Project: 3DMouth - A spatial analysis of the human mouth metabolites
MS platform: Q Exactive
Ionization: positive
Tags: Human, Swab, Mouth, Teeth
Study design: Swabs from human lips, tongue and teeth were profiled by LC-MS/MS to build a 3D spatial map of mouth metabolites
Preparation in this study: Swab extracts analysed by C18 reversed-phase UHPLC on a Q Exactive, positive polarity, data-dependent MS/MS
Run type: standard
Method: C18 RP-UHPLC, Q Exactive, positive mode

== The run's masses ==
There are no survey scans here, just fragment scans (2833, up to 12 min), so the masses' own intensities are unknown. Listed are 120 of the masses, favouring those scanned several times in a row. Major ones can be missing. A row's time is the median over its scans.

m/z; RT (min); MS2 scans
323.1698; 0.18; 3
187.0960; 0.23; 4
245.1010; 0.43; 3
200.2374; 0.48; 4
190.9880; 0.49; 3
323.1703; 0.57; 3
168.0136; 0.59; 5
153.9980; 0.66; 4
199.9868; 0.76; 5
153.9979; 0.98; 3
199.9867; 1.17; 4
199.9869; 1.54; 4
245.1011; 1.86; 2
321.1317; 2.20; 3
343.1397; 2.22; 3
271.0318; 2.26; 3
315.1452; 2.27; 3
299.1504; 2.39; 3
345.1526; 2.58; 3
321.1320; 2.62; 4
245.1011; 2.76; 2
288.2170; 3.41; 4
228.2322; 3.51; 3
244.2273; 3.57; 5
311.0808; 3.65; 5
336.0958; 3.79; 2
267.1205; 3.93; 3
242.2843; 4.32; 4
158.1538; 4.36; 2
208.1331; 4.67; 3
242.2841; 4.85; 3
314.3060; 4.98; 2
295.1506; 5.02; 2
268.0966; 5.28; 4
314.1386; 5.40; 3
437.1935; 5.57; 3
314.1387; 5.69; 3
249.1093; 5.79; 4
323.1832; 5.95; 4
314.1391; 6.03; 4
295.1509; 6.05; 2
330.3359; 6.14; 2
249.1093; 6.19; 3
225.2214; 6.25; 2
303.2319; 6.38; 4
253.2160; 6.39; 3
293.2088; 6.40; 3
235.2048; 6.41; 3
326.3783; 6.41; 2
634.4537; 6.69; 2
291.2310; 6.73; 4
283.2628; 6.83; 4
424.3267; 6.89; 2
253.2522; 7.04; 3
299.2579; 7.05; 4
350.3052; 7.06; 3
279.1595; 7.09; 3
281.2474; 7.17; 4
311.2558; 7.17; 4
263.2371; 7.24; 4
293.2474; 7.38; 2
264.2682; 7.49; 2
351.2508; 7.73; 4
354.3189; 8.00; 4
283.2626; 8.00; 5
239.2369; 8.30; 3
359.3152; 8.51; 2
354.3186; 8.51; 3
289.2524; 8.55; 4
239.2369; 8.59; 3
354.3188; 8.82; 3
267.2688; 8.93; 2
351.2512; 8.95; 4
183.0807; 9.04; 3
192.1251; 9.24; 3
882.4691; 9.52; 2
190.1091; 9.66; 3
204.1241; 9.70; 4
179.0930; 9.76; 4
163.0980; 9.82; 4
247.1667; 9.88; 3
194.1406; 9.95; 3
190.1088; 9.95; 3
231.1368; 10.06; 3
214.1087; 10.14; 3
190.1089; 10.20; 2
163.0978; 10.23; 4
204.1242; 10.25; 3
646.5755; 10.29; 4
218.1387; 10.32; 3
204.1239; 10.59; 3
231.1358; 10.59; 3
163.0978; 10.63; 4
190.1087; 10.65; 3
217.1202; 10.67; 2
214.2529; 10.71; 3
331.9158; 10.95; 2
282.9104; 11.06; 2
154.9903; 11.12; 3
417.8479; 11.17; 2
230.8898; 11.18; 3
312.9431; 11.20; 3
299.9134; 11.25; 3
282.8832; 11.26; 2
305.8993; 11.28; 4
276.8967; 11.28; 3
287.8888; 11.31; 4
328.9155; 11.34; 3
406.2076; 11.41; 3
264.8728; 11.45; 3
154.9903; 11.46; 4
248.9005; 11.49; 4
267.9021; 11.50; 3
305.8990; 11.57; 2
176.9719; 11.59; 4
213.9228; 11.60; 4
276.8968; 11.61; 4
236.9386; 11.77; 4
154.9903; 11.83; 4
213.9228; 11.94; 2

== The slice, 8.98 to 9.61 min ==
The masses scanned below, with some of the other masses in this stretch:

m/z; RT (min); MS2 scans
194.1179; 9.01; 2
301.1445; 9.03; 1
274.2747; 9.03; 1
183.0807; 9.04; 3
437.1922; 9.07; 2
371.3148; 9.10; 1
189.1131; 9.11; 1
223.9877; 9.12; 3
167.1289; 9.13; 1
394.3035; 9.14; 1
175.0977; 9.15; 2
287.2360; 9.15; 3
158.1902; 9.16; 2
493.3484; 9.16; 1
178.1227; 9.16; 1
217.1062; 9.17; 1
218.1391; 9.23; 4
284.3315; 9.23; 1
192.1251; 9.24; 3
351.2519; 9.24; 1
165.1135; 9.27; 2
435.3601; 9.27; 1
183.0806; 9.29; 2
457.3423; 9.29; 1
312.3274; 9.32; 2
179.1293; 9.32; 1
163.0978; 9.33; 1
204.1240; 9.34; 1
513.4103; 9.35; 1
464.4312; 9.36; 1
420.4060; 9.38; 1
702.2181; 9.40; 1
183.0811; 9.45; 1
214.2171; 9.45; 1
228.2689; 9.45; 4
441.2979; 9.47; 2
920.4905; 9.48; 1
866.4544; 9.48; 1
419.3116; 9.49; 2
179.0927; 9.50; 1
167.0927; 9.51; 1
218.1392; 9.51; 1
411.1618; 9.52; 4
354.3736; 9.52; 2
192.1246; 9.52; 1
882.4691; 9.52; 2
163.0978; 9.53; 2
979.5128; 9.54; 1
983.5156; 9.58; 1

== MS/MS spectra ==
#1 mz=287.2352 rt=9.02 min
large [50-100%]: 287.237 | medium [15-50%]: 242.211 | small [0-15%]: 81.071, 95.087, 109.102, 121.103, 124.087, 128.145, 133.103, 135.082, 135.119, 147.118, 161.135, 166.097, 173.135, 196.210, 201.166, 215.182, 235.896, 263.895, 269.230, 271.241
The ion is C20H31O+. A better scan would help confirm this.

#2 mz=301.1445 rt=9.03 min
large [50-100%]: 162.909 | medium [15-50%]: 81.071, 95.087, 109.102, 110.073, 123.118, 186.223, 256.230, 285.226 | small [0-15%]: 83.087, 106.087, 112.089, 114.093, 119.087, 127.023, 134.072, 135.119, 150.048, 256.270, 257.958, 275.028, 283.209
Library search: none. Formula: undetermined. By mass alone: 135.119 C10H15+, 123.118 C9H15+, 119.087 C9H11+, 114.093 C6H12NO+, 109.102 C8H13+, 106.087 C4H12NO2+, 95.087 C7H11+, 83.087 C6H11+, 81.071 C6H9+.

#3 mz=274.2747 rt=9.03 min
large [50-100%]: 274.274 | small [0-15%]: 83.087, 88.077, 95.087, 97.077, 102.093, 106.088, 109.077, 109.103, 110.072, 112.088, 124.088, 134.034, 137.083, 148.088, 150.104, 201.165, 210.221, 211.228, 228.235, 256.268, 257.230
Tentative composition C16H36NO2+.

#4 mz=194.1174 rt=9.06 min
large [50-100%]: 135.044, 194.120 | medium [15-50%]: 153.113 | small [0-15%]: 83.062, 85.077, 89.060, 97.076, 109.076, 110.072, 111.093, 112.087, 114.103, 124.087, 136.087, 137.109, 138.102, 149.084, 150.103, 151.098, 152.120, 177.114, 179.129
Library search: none. Formula: undetermined. Losses from the precursor: C3H9N to 135.044. By mass alone: 137.109 C8H13N2+, 89.060 C4H9O2+, 85.077 C4H9N2+.

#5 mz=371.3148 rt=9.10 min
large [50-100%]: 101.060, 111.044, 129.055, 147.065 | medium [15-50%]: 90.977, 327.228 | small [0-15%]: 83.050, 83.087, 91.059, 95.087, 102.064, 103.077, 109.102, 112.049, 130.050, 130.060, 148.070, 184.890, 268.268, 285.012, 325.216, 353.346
[M+H]+ of C22H42O4; best candidate, uncertain: Di(2-ethylhexyl) adipate, CCCCC(CC)COC(=O)CCCCC(=O)OCC(CC)CCCC. Confidence 0.69. Class: Fatty Acyls.
Assigned peaks: m/z 147.065 C6H11O4+; m/z 129.055 C6H9O3+; m/z 111.044 C6H7O2+; m/z 101.060 C5H9O2+; m/z 83.050 C5H7O+
Candidates for C22H42O4 [M+H]+, with the chance of each: Di(2-ethylhexyl) adipate, CCCCC(CC)COC(=O)CCCCC(=O)OCC(CC)CCCC (0.69); bis(2,2,4-trimethylpentyl) hexanedioate, CC(C)CC(C)(C)COC(=O)CCCCC(=O)OCC(C)(C)CC(C)C (0.05); Dioctyl adipate, CCCCCCCCOC(=O)CCCCC(=O)OCCCCCCCC (0.04); none of these (0.22)

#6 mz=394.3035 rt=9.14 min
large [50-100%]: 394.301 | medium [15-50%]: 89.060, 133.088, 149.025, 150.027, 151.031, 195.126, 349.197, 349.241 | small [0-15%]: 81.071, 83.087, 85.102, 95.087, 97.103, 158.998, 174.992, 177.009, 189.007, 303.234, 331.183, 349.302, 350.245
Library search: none. Formula: undetermined. By mass alone: 97.103 C7H13+, 95.087 C7H11+, 89.060 C4H9O2+, 85.102 C6H13+, 83.087 C6H11+, 81.071 C6H9+.

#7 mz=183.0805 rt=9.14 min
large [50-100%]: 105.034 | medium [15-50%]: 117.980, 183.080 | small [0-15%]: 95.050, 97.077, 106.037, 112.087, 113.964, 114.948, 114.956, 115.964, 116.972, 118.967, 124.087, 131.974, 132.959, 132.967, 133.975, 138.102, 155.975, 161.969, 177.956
Likely Benzophenone, O=C(c1ccccc1)c1ccccc1 (C13H10O, [M+H]+). Confidence 0.78. Class: Benzene and substituted derivatives.
Assigned peaks: m/z 183.080 C13H11O+ (precursor); m/z 105.034 C7H5O+ benzoyl; m/z 95.050 C6H7O+ loss of C7H4
Candidates for C13H10O [M+H]+, with the chance of each: Benzophenone, O=C(c1ccccc1)c1ccccc1 (0.78); none of these (0.22)

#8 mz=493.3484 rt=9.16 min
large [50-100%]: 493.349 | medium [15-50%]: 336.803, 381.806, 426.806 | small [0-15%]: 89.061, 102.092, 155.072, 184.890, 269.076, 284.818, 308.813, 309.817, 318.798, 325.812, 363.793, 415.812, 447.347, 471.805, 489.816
Tentative composition C27H50NaO6+. This ion alone may not settle the call.

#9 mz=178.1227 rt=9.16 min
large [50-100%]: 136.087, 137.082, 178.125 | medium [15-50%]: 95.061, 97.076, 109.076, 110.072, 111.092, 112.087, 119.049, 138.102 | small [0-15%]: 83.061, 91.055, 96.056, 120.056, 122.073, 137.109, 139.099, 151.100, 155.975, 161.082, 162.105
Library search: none. Formula: undetermined. Losses from the precursor: C3H9N to 119.049. By mass alone: 137.109 C8H13N2+, 109.076 C6H9N2+, 91.055 C7H7+.

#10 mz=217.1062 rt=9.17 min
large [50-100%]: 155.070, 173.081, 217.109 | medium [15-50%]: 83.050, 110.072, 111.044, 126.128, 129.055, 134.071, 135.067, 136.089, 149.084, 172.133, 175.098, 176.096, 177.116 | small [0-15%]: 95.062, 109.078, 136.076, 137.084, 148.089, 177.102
Tentative composition C9H14N4NaO+. Confidence 0.69. Class: Carboxylic acids and derivatives.
Assigned peaks: m/z 217.109 C9H14N4NaO+ (precursor); m/z 177.102 C8H14N2NaO+ loss of CN2; m/z 175.098 C9H11N4+; m/z 173.081 C7H10N4Na+ loss of C2H4O; m/z 148.089 C8H10N3+ loss of CH4NNaO; m/z 136.076 C8H10NO+ loss of CH4N3Na; m/z 135.067 C6H7N4+ loss of C3H7NaO; m/z 134.071 C7H8N3+ loss of C2H6NNaO; m/z 110.072 C5H8N3+; m/z 109.078 C6H9N2+; m/z 95.062 C5H7N2+; m/z 83.050 C5H7O+

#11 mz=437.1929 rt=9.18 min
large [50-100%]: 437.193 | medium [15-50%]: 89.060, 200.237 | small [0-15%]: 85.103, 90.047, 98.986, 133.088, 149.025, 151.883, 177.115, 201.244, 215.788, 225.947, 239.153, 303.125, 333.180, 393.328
Tentative composition C24H30NaO6+. The call may need more than this one scan.

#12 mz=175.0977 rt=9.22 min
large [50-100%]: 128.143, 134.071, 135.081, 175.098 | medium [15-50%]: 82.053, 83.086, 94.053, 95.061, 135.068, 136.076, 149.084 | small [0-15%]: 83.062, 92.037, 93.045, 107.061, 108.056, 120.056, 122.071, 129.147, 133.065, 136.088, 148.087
Tentative composition C9H11N4+. A better scan would help confirm this. Confidence 0.88.
Assigned peaks: m/z 175.098 C9H11N4+ (precursor); m/z 149.084 C7H9N4+ loss of C2H2; m/z 148.087 C8H10N3+ loss of HCN; m/z 136.088 C7H10N3+ loss of C2HN; m/z 135.068 C6H7N4+ loss of C3H4; m/z 134.071 C7H8N3+ loss of C2H3N; m/z 122.071 C6H8N3+ loss of C3H3N; m/z 120.056 C6H6N3+ loss of C3H5N; m/z 108.056 C5H6N3+ loss of C4H5N; m/z 107.061 C6H7N2+ loss of C3H4N2; m/z 95.061 C5H7N2+ loss of C4H4N2; m/z 93.045 C5H5N2+ loss of C4H6N2; m/z 83.062 C4H7N2+ loss of C5H4N2

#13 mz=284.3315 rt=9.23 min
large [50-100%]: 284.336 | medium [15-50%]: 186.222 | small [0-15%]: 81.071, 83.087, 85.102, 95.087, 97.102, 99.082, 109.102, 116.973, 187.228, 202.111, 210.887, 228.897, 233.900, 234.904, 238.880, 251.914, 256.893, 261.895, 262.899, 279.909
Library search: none. Formula: undetermined. By mass alone: 85.102 C6H13+, 83.087 C6H11+, 81.071 C6H9+.

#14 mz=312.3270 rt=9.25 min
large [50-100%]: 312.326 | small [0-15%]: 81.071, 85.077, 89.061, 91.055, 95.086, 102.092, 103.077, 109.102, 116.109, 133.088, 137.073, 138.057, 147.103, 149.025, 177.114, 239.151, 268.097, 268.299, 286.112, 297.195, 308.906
Ion C20H42NO+, likely [M+H]+ of C20H41NO; structure open.

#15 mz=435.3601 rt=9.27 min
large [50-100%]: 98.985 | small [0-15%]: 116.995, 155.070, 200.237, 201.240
Tentatively Tris(2-ethylhexyl)phosphate, CCCCC(CC)COP(=O)(OCC(CC)CCCC)OCC(CC)CCCC or a related isomer (C24H51O4P, [M+H]+). Confidence 0.62. Class: Organic phosphoric acids and derivatives.
Assigned peaks: m/z 98.985 H4O4P+
Candidates for C24H51O4P [M+H]+, with the chance of each: Tris(2-ethylhexyl)phosphate, CCCCC(CC)COP(=O)(OCC(CC)CCCC)OCC(CC)CCCC (0.48); trioctyl phosphate, CCCCCCCCOP(=O)(OCCCCCCCC)OCCCCCCCC (0.04); didodecyl hydrogen phosphate, CCCCCCCCCCCCOP(=O)(O)OCCCCCCCCCCCC (0.04); none of these (0.44)

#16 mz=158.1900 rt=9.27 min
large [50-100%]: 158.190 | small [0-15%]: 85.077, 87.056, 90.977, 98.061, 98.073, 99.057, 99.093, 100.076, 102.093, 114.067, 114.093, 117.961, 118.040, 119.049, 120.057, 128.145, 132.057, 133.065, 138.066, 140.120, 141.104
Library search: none. Formula: undetermined.

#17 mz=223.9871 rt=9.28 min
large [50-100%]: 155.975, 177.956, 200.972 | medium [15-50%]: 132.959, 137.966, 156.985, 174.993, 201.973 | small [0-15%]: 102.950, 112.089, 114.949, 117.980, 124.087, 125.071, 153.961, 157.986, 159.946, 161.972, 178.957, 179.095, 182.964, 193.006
Likely inorganic or metal-containing ion. Confidence 0.80.

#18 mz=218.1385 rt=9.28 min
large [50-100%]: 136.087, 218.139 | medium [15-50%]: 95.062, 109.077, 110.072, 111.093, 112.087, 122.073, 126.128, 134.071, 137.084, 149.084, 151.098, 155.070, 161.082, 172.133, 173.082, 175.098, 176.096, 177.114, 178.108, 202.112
Tentative composition C10H20NO4+. Confidence 0.85.
Assigned peaks: m/z 218.139 C10H20NO4+ (precursor); m/z 178.108 C7H16NO4+ loss of C3H4; m/z 177.114 C8H17O4+ loss of C2H3N; m/z 175.098 C8H15O4+ loss of C2H5N; m/z 173.082 C8H13O4+ loss of C2H7N; m/z 172.133 C9H18NO2+ loss of CH2O2; m/z 161.082 C7H13O4+ loss of C3H7N; m/z 155.070 C8H11O3+; m/z 151.098 C6H15O4+ loss of C4H5N; m/z 126.128 C8H16N+ loss of C2H4O4

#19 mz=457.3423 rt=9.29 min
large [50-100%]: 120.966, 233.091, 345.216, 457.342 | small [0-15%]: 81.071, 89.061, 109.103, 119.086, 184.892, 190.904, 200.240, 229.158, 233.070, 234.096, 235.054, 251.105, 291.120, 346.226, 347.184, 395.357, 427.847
Appears at about the same time as scan 15, and the two masses fit one molecule, C24H51O4P, as [M+H]+ there and [M+Na]+ here. Neutral formula C24H51O4P ([M+Na]+); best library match Tris(2-ethylhexyl)phosphate, SMILES C(CC)CC(CC)COP(=O)(OCC(CC)CCCC)OCC(CC)CCCC.
Assigned peaks: m/z 457.342 C24H51NaO4P+ (precursor); m/z 345.216 C16H35NaO4P+; m/z 233.091 C8H19NaO4P+

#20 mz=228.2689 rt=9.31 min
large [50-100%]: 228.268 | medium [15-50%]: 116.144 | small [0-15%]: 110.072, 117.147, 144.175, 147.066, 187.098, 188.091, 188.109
The ion is C15H34N+. Confidence 0.94. Class: Organonitrogen compounds. A better scan would help confirm this.
Assigned peaks: m/z 228.268 C15H34N+ (precursor); m/z 116.144 C7H18N+

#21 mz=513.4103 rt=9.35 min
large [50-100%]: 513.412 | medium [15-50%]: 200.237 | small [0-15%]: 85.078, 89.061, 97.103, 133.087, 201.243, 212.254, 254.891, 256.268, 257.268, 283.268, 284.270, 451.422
The ion is C28H58NaO6+. This ion alone may not settle the call.

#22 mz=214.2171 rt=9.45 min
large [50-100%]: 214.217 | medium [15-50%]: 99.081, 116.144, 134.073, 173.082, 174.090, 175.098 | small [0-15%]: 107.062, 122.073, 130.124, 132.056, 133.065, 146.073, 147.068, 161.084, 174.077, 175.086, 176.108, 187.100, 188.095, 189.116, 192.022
Ion C13H28NO+, likely [M+H]+ of C13H27NO; structure open.

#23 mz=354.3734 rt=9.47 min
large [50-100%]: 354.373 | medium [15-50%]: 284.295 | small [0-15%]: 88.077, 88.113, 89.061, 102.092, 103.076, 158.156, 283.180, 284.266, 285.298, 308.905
Ion C23H48NO+, likely [M+H]+ of C23H47NO; structure open. Confidence 0.99. Class: Fatty Acyls.
Assigned peaks: m/z 354.373 C23H48NO+ (precursor); m/z 284.295 C18H38NO+ loss of C5H10; m/z 102.092 C5H12NO+; m/z 88.113 C5H14N+; m/z 88.077 C4H10NO+
Candidates for C23H47NO [M+H]+, with the chance of each: amylamine-C18:0, CCCCCCCCCCCCCCCCCC(=O)NCCCCC (0.11); N-(3-methylbutyl)octadecanamide, CCCCCCCCCCCCCCCCCC(=O)NCCC(C)C (0.09); CCCCCCCCCCCCCCCCCC(=O)NCC(C)CC (in silico) (0.07); none of these (0.73)

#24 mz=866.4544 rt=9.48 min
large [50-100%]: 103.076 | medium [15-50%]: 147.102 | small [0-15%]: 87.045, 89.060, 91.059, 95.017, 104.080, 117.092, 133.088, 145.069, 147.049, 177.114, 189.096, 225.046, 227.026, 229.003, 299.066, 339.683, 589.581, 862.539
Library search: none. Formula: undetermined. By mass alone: 89.060 C4H9O2+, 87.045 C4H7O2+.

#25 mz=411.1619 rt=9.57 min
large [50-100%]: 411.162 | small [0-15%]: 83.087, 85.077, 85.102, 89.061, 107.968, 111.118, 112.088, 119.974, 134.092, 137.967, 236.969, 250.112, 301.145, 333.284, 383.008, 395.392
Tentative composition C18H28NaO9+. This ion alone may not settle the call.

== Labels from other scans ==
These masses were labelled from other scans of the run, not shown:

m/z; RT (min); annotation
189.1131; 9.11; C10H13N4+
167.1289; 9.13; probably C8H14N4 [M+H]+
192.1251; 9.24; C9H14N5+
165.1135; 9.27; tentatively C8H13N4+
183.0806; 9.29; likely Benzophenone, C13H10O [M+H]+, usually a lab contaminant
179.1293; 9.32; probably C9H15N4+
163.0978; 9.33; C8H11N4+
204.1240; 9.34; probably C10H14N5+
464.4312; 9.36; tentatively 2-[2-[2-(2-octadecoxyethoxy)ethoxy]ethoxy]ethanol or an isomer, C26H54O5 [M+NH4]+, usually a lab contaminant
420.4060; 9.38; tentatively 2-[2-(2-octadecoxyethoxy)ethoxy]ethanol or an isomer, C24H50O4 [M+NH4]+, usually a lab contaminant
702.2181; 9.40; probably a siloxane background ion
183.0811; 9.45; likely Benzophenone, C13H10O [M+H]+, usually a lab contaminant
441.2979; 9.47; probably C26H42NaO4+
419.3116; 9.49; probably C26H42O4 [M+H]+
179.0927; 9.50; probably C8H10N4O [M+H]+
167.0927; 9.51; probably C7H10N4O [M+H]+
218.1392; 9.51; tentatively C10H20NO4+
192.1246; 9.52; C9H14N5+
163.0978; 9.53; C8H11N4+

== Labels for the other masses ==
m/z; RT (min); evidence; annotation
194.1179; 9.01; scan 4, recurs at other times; no label (perhaps background, or a peak's tail)
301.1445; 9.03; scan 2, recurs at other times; no label (perhaps background, or a peak's tail)
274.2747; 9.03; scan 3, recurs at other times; tentatively C16H36NO2+ (perhaps background, or a peak's tail)
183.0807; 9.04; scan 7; likely Benzophenone, C13H10O [M+H]+, usually a lab contaminant
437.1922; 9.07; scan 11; tentatively C24H30NaO6+
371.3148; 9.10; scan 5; tentatively Di(2-ethylhexyl) adipate, C22H42O4 [M+H]+, usually a lab contaminant
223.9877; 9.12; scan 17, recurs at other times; probably an inorganic or metal-containing ion (perhaps background, or a peak's tail)
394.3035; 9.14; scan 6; no label
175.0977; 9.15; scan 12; tentatively C9H11N4+
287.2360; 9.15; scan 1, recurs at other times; probably C20H31O+ (perhaps background, or a peak's tail)
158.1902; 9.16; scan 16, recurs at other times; no label (perhaps background, or a peak's tail)
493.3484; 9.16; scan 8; tentatively C27H50NaO6+
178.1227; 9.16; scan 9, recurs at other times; no label (perhaps background, or a peak's tail)
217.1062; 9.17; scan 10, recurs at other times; tentatively C9H14N4NaO+ (perhaps background, or a peak's tail)
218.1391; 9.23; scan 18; tentatively C10H20NO4+
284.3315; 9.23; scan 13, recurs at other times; no label (perhaps background, or a peak's tail)
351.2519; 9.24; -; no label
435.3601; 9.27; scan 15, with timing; probably [M+H]+ of the molecule that gives 457.3423 (putatively Tris(2-ethylhexyl)phosphate), usually a lab contaminant
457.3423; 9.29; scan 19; putatively Tris(2-ethylhexyl)phosphate, C24H51O4P [M+Na]+, usually a lab contaminant
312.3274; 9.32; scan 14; probably C20H41NO [M+H]+
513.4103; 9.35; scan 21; probably C28H58NaO6+
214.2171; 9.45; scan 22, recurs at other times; probably C13H27NO [M+H]+ (perhaps background, or a peak's tail)
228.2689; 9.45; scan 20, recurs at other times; probably C15H34N+ (perhaps background, or a peak's tail)
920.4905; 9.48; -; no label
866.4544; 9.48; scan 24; no label
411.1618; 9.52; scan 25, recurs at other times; tentatively C18H28NaO9+ (perhaps background, or a peak's tail)
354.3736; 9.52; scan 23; probably C23H47NO [M+H]+
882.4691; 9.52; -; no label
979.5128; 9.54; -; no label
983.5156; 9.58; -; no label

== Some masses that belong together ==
- At 9.29 min, 2 masses probably come from one molecule, putatively Tris(2-ethylhexyl)phosphate (C24H51O4P), usually a lab contaminant: 457.3423 [M+Na]+ and 435.3601 [M+H]+.